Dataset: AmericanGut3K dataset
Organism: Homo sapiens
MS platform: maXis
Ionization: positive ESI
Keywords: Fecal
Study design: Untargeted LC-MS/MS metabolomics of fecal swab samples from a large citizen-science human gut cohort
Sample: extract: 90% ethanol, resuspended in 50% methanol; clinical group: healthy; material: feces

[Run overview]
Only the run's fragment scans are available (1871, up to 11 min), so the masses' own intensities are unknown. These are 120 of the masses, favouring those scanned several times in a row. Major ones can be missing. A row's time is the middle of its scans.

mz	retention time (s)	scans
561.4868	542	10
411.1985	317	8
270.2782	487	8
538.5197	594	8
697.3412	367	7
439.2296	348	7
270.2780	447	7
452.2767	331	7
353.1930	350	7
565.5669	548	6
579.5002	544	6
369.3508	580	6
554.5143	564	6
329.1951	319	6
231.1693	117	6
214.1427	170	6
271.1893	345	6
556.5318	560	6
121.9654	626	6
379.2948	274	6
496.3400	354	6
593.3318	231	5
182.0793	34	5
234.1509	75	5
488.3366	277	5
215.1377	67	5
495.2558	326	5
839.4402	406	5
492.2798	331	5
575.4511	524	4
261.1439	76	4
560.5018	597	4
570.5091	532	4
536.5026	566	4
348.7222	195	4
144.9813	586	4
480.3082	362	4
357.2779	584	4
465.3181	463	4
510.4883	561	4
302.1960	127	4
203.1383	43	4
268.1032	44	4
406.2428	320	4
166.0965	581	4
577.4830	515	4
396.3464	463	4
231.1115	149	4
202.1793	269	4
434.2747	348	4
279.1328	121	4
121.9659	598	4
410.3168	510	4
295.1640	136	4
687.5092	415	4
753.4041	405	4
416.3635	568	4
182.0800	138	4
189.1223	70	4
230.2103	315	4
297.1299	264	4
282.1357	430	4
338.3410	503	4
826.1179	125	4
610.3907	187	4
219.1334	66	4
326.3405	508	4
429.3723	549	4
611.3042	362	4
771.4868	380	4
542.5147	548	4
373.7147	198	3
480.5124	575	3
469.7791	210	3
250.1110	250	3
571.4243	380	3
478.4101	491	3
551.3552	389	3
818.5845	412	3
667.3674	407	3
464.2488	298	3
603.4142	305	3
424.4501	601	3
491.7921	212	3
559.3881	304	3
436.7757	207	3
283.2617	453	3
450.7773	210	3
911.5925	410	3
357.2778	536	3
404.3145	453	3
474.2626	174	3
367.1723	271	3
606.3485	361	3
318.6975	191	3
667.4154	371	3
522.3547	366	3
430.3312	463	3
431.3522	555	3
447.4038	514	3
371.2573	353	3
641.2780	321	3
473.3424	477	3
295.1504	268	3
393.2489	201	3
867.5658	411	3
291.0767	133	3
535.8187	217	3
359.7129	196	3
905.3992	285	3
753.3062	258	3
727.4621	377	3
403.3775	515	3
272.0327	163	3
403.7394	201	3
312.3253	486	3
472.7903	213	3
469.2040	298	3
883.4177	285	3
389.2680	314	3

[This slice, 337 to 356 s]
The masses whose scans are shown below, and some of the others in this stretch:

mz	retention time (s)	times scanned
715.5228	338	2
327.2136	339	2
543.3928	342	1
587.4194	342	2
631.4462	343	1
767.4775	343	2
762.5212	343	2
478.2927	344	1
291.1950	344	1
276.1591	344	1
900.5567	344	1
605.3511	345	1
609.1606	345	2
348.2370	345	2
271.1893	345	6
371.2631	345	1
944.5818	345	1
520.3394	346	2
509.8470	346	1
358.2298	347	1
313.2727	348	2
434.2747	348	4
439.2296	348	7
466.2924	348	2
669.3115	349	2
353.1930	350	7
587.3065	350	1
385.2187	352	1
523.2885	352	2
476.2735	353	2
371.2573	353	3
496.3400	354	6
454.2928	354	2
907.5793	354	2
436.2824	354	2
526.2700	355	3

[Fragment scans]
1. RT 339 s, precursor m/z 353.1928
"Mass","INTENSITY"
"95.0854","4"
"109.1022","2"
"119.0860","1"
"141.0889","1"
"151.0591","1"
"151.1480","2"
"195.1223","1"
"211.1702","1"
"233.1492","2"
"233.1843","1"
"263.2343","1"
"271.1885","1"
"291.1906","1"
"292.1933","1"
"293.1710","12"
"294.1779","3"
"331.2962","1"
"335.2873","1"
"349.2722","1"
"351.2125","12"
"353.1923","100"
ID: Ion C17H30NaO6+, likely [M+Na]+ of C17H30O6; structure open. (p = 0.98).
Peak assignments: 95.0854 = C7H11+ | 109.1022 = C8H13+ | 119.0860 = C9H11+ | 141.0889 = C6H14NaO2+ | 151.0591 = C5H11O5+ | 151.1480 = C11H19+ | 195.1223 = C8H19O5+ | 211.1702 = C13H23O2+ | 233.1492 = C13H22NaO2+ | 291.1906 = C16H28NaO3+ (CH2O3 lost) | 293.1710 = C15H26NaO4+ (C2H4O2 lost) | 353.1923 = C17H30NaO6+ (precursor)
Ranked candidates for C17H30O6 [M+Na]+: 11% (3,7-diacetyloxy-2,8-dimethylnonan-5-yl) acetate, CC(=O)OC(CC(OC(C)=O)C(C)C)CC(OC(C)=O)C(C)C | 11% 2,2-bis(acetyloxymethyl)nonyl acetate, CCCCCCCC(COC(C)=O)(COC(C)=O)COC(C)=O | 78% not listed

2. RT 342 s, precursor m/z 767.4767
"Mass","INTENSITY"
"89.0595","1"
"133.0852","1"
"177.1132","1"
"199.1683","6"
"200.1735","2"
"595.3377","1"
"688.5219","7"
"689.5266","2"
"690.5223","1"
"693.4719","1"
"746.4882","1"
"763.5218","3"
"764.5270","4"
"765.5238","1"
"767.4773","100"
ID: Best ion formula, uncertain: C36H72NaO15+.

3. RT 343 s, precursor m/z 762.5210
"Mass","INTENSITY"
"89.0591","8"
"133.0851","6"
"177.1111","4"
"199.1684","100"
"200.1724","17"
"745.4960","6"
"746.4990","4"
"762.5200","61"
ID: Likely CCCCCCCCCC(=O)OCCOCCOCCOCCOCCOCCOCCOCCOCCOCCOCCOCCOCCO (C36H72O15, [M+NH4]+). (p = 0.73). Class: Fatty Acyls.
Peak assignments: 89.0591 = C4H9O2+ from *CCOCCO | 133.0851 = C6H13O3+ from *CCOCCOCCO | 199.1684 = C12H23O2+ from *CCOC(=O)CCCCCCCCC | 745.4960 = C36H73O15+ (NH3 lost) | 762.5200 = C36H76NO15+ (precursor)
Ranked candidates for C36H72O15 [M+NH4]+: 73% CCCCCCCCCC(=O)OCCOCCOCCOCCOCCOCCOCCOCCOCCOCCOCCOCCOCCO | 27% not listed

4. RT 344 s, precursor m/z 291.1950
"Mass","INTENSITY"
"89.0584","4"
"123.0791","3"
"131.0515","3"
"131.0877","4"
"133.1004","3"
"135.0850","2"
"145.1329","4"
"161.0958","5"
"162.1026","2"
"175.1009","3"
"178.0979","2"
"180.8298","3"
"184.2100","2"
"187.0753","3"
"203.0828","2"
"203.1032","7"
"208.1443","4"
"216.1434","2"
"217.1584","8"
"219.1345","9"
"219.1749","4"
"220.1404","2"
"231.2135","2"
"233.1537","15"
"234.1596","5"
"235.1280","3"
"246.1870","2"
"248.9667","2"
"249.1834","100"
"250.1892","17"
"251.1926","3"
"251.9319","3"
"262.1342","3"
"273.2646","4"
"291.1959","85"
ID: Composition C18H27O3+; not identified further. (p = 1.00).
Peak assignments: 161.0958 = C11H13O+ | 217.1584 = C15H21O+ (C3H6O2 lost) | 233.1537 = C15H21O2+ (C3H6O lost) | 249.1834 = C16H25O2+ (C2H2O lost) | 291.1959 = C18H27O3+ (precursor)
Ranked candidates: 8% COC(=O)CC(O)c1cc(C(C)(C)C)c(O)c(C(C)(C)C)c1 as [M+H-H2O]+ | 5% 1-(3,5-ditert-butyl-4-hydroxyphenyl)butane-1,3-dione, CC(=O)CC(=O)c1cc(C(C)(C)C)c(O)c(C(C)(C)C)c1 as [M+H]+ | 87% not listed

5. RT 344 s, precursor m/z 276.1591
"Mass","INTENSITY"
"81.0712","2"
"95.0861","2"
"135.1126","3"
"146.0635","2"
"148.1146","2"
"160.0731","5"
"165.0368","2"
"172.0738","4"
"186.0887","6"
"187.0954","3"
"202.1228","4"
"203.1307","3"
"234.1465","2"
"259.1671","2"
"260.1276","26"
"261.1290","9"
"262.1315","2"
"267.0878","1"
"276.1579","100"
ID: Ion C16H22NO3+, likely [M+H]+ of C16H21NO3; structure open. This scan alone may not settle the call. (p = 0.77).
Peak assignments: 81.0712 = C6H9+ | 95.0861 = C7H11+ | 172.0738 = C11H10NO+ | 202.1228 = C13H16NO+ (C3H6O2 lost) | 234.1465 = C14H20NO2+ (C2H2O lost) | 260.1276 = C15H18NO3+ (CH4 lost) | 276.1579 = C16H22NO3+ (precursor)

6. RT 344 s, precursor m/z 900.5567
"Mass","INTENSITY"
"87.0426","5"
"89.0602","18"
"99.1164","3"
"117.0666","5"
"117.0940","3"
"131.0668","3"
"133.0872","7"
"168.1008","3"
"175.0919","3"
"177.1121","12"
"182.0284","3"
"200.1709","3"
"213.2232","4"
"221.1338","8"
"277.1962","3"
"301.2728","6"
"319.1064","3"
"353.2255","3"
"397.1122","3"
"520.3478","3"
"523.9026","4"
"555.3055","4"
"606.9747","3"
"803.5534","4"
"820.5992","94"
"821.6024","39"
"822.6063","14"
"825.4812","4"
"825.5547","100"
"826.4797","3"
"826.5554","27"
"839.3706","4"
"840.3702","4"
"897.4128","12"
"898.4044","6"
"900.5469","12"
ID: Small ions: 89.0602 C4H9O2+, 87.0426 C4H7O2+.

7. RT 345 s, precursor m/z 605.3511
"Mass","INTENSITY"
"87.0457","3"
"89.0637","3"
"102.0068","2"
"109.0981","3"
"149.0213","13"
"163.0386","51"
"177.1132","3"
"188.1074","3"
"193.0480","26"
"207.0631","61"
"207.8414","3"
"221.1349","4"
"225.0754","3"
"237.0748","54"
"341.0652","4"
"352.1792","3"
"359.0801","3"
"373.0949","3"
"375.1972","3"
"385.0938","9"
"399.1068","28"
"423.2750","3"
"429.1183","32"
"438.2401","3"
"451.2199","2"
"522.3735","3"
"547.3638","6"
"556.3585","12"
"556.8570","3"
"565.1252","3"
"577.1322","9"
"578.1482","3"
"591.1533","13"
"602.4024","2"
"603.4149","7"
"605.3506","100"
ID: Tentatively CCCCCCCCCC(=O)OCCOCCOCCOCCOCCOCCOCCOCCOCC(=O)O (C28H54O12, [M+Na]+). This scan alone may not settle the call. (p = 0.66).
Peak assignments: 163.0386 = C9H7O3+ | 177.1132 = C8H17O4+ | 225.0754 = C11H13O5+ | 341.0652 = C9H18NaO12+ | 423.2750 = C22H40NaO6+ | 451.2199 = C20H35O11+ | 605.3506 = C28H54NaO12+ (precursor)
Ranked candidates for C28H54O12 [M+Na]+: 66% CCCCCCCCCC(=O)OCCOCCOCCOCCOCCOCCOCCOCCOCC(=O)O | 34% not listed

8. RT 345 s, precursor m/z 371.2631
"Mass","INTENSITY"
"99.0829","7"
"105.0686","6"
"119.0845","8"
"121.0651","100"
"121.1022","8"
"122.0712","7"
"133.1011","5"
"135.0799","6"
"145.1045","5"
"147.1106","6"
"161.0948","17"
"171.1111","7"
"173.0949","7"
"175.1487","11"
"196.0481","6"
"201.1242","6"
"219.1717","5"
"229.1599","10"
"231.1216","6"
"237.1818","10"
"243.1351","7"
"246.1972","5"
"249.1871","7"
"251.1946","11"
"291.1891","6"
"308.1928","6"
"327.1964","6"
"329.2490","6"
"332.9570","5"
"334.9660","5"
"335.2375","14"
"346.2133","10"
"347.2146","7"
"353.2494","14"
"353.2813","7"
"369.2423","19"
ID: Small ions: 121.1022 C9H13+. Ranked ion formulas (unconfirmed): C18H35N4O4+ 0.15.

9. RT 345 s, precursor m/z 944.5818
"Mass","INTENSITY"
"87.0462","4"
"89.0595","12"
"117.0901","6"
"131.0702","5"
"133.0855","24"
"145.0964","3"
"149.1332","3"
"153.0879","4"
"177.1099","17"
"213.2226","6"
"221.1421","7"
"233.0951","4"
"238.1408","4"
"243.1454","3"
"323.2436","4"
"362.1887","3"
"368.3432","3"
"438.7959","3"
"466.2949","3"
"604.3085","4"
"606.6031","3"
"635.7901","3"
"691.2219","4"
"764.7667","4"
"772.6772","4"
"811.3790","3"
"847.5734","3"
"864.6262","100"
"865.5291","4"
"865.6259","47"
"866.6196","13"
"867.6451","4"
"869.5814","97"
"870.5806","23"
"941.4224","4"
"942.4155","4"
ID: Mass differences fit C2H2O3 to 870.5806. Small ions: 89.0595 C4H9O2+.

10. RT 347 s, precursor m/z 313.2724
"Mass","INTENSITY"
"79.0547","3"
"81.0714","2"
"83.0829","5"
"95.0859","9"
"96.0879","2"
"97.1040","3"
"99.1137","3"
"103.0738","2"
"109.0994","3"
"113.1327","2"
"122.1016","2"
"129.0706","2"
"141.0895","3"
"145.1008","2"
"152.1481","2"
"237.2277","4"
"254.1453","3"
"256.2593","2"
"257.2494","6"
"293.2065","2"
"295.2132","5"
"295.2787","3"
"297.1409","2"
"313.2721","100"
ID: Ion C19H37O3+, likely [M+H]+ of C19H36O3; structure open.

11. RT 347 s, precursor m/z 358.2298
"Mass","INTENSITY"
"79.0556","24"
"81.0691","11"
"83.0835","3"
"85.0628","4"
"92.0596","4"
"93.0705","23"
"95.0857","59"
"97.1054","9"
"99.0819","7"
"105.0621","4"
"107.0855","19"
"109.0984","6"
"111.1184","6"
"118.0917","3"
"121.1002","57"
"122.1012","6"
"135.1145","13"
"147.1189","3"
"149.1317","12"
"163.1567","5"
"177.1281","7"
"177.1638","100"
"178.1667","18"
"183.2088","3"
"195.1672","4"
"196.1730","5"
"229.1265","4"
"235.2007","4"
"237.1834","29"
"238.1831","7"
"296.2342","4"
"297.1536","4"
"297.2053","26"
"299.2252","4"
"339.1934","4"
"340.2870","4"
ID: Small ions: 107.0855 C8H11+, 99.0819 C6H11O+, 95.0857 C7H11+, 93.0705 C7H9+, 79.0556 C6H7+.

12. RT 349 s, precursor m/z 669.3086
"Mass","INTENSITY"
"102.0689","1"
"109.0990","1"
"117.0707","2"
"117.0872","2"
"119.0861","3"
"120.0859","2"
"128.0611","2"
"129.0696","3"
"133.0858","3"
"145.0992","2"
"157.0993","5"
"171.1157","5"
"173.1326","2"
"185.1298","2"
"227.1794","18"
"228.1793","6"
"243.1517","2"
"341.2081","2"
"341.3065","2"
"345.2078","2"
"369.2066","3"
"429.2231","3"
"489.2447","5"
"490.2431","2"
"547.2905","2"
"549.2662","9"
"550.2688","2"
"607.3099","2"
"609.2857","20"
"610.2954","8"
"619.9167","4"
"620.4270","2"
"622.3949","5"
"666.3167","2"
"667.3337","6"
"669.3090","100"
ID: Best ion formula, uncertain: C31H50NaO14+. (p = 0.71).
Peak assignments: 117.0707 = C9H9+ | 119.0861 = C9H11+ | 129.0696 = C10H9+ | 133.0858 = C6H13O3+ | 173.1326 = C13H17+ | 227.1794 = C17H23+ | 341.3065 = C21H41O3+ | 345.2078 = C21H29O4+ | 369.2066 = C21H30NaO4+ | 429.2231 = C23H34NaO6+ | 489.2447 = C25H38NaO8+ | 607.3099 = C30H48NaO11+ (CH2O3 lost) | 609.2857 = C29H46NaO12+ (C2H4O2 lost) | 669.3090 = C31H50NaO14+ (precursor)

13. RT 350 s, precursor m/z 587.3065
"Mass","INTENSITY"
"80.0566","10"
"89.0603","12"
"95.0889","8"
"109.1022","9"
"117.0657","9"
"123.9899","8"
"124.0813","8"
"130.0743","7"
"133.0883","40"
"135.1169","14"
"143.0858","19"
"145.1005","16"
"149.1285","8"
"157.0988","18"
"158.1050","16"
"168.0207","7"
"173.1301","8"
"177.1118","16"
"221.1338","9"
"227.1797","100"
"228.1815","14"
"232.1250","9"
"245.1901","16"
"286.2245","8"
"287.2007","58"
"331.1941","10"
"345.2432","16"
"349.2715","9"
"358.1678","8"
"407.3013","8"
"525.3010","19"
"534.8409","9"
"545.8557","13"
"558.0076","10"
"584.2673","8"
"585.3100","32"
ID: Best ion formula, uncertain: C29H47O12+. This scan alone may not settle the call. (p = 0.79).
Peak assignments: 89.0603 = C4H9O2+ | 109.1022 = C8H13+ | 135.1169 = C10H15+ | 143.0858 = C11H11+ | 145.1005 = C11H13+ | 177.1118 = C8H17O4+ | 221.1338 = C17H17+ | 227.1797 = C17H23+ | 245.1901 = C17H25O+ | 287.2007 = C19H27O2+ | 345.2432 = C22H33O3+ | 349.2715 = C22H37O3+ | 407.3013 = C21H43O7+ | 525.3010 = C28H45O9+ (CH2O3 lost)

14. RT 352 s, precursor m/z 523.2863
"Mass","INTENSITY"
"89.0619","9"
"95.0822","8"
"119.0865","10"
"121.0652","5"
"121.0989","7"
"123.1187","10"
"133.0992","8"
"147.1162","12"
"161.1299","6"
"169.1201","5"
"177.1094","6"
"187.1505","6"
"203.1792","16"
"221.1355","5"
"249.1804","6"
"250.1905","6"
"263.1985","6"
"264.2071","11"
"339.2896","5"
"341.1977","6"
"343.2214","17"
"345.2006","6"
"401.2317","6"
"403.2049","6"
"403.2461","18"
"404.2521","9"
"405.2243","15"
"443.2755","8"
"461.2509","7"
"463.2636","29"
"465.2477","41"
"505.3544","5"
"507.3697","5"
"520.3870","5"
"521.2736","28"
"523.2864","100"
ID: Best ion formula, uncertain: C26H44NaO9+. This scan alone may not settle the call. (p = 0.73).
Peak assignments: 119.0865 = C9H11+ | 121.0652 = C8H9O+ | 147.1162 = C11H15+ | 203.1792 = C15H23+ | 249.1804 = C14H26NaO2+ | 341.1977 = C18H29O6+ | 343.2214 = C20H32NaO3+ | 345.2006 = C19H30NaO4+ | 403.2049 = C21H32NaO6+ | 443.2755 = C25H40NaO5+ (CH4O4 lost) | 463.2636 = C24H40NaO7+ (C2H4O2 lost) | 523.2864 = C26H44NaO9+ (precursor)

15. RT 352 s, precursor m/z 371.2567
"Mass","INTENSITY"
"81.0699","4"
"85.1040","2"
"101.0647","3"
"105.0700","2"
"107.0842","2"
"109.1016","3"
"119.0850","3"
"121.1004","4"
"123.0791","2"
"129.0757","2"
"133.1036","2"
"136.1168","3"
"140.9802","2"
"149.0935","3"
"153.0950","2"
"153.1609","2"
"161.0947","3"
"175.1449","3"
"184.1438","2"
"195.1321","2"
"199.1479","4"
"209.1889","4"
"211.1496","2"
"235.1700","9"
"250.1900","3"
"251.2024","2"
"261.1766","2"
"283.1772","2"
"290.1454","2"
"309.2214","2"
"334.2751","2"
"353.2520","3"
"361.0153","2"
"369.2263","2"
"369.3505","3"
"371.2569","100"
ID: Best ion formula, uncertain: C24H35O3+.

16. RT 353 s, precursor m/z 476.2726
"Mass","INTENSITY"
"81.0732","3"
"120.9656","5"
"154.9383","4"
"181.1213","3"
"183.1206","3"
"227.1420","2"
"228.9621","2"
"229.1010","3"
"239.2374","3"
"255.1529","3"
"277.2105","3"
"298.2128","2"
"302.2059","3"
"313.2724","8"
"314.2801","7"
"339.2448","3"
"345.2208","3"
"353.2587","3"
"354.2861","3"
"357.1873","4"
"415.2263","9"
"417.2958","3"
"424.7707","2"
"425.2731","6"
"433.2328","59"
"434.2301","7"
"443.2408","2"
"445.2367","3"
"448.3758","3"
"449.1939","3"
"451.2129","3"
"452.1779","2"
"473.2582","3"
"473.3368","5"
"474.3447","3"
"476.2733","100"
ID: A weak lead: LPE 16:0, C21H44NO7P, [M+Na]+. (p = 0.51).
Peak assignments: 154.9383 = CO7P+ | 239.2374 = C16H31O+ | 277.2105 = C16H30NaO2+ | 313.2724 = C19H37O3+ | 433.2328 = C19H39NaO7P+ (C2H5N lost) | 434.2301 = C18H38NNaO7P+ (C3H6 lost) | 476.2733 = C21H44NNaO7P+ (precursor)

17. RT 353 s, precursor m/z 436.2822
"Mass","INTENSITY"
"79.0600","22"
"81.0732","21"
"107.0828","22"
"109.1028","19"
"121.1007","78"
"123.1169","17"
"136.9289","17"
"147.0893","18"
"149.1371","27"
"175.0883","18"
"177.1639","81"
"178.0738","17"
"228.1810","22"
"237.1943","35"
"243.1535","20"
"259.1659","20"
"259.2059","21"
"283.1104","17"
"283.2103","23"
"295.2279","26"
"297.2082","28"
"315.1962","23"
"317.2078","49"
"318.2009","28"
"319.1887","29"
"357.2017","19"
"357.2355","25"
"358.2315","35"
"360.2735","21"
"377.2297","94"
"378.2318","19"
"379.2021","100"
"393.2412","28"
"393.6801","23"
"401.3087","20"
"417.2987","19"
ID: Best ion formula, uncertain: C21H43NO6P+. This scan alone may not settle the call. (p = 0.71).
Peak assignments: 121.1007 = C9H13+ | 123.1169 = C9H15+ | 177.1639 = C13H21+ | 259.2059 = C18H27O+ | 295.2279 = C18H31O3+ | 317.2078 = C20H29O3+ | 357.2355 = C16H38O6P+ (C5H5N lost) | 358.2315 = C15H37NO6P+ (C6H6 lost) | 393.2412 = C19H38O6P+ (C2H5N lost)

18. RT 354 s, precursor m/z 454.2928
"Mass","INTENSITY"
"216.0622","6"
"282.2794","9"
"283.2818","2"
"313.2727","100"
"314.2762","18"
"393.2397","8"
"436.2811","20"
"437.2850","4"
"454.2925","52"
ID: Comes out with scan 16, and together they fit one molecule, C21H44NO7P, as [M+Na]+ there and [M+H]+ here. Level 3: LPE 16:0 | C21H44NO7P | [M+H]+.
Peak assignments: 216.0622 = C5H15NO6P+ | 282.2794 = C18H36NO+ | 313.2727 = C19H37O3+ | 393.2397 = C19H38O6P+ (C2H7NO lost) | 436.2811 = C21H43NO6P+ (H2O lost) | 454.2925 = C21H45NO7P+ (precursor)

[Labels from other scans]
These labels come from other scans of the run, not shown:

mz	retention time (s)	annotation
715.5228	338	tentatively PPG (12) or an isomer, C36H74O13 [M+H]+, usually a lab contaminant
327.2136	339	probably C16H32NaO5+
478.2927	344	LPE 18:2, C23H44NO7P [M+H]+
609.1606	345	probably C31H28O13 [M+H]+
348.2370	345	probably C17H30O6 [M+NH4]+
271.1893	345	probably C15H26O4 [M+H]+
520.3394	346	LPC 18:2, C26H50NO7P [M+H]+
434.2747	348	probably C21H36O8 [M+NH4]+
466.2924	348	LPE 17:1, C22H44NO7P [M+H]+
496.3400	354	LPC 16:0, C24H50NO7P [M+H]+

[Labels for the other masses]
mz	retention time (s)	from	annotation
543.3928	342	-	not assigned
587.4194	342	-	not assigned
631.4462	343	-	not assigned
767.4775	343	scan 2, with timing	probably [M+Na]+ of the molecule that gives 762.5212 (C36H72O15), usually a lab contaminant
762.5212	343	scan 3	likely CCCCCCCCCC(=O)OCCOCCOCCOCCOCCOCCOCCOCCOCCOCCOCCOCCOCCO, C36H72O15 [M+NH4]+, usually a lab contaminant
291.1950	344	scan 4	C18H27O3+
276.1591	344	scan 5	probably C16H21NO3 [M+H]+
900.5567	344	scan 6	not assigned
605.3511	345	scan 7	tentatively CCCCCCCCCC(=O)OCCOCCOCCOCCOCCOCCOCCOCCOCC(=O)O, C28H54O12 [M+Na]+, usually a lab contaminant
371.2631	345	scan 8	not assigned
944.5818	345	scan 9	not assigned
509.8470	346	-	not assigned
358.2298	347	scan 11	not assigned
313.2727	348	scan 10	probably C19H36O3 [M+H]+
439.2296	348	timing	probably [M+Na]+ of the molecule that gives 434.2747 (C21H36O8)
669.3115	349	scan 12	tentatively C31H50NaO14+
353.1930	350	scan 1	probably C17H30O6 [M+Na]+
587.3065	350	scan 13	tentatively C29H47O12+
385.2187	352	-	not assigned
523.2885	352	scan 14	tentatively C26H44NaO9+
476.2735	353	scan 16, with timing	probably [M+Na]+ of the molecule that gives 454.2928 (LPE 16:0)
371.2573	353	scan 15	tentatively C24H35O3+
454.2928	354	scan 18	LPE 16:0, C21H44NO7P [M+H]+
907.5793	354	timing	probably [2M+H]+ of the molecule that gives 454.2928 (LPE 16:0)
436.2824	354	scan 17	tentatively C21H43NO6P+
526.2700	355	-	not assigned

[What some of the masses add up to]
- At 343 s, 2 masses probably come from one molecule, likely CCCCCCCCCC(=O)OCCOCCOCCOCCOCCOCCOCCOCCOCCOCCOCCOCCOCCO (C36H72O15), usually a lab contaminant: 762.5212 [M+NH4]+ and 767.4775 [M+Na]+.
- At 348 s, 2 masses probably come from one molecule, C21H36O8: 434.2747 [M+NH4]+ and 439.2296 [M+Na]+.
- At 354 s, 3 masses probably come from one molecule, LPE 16:0 (C21H44NO7P): 454.2928 [M+H]+, 476.2735 [M+Na]+ and 907.5793 [2M+H]+.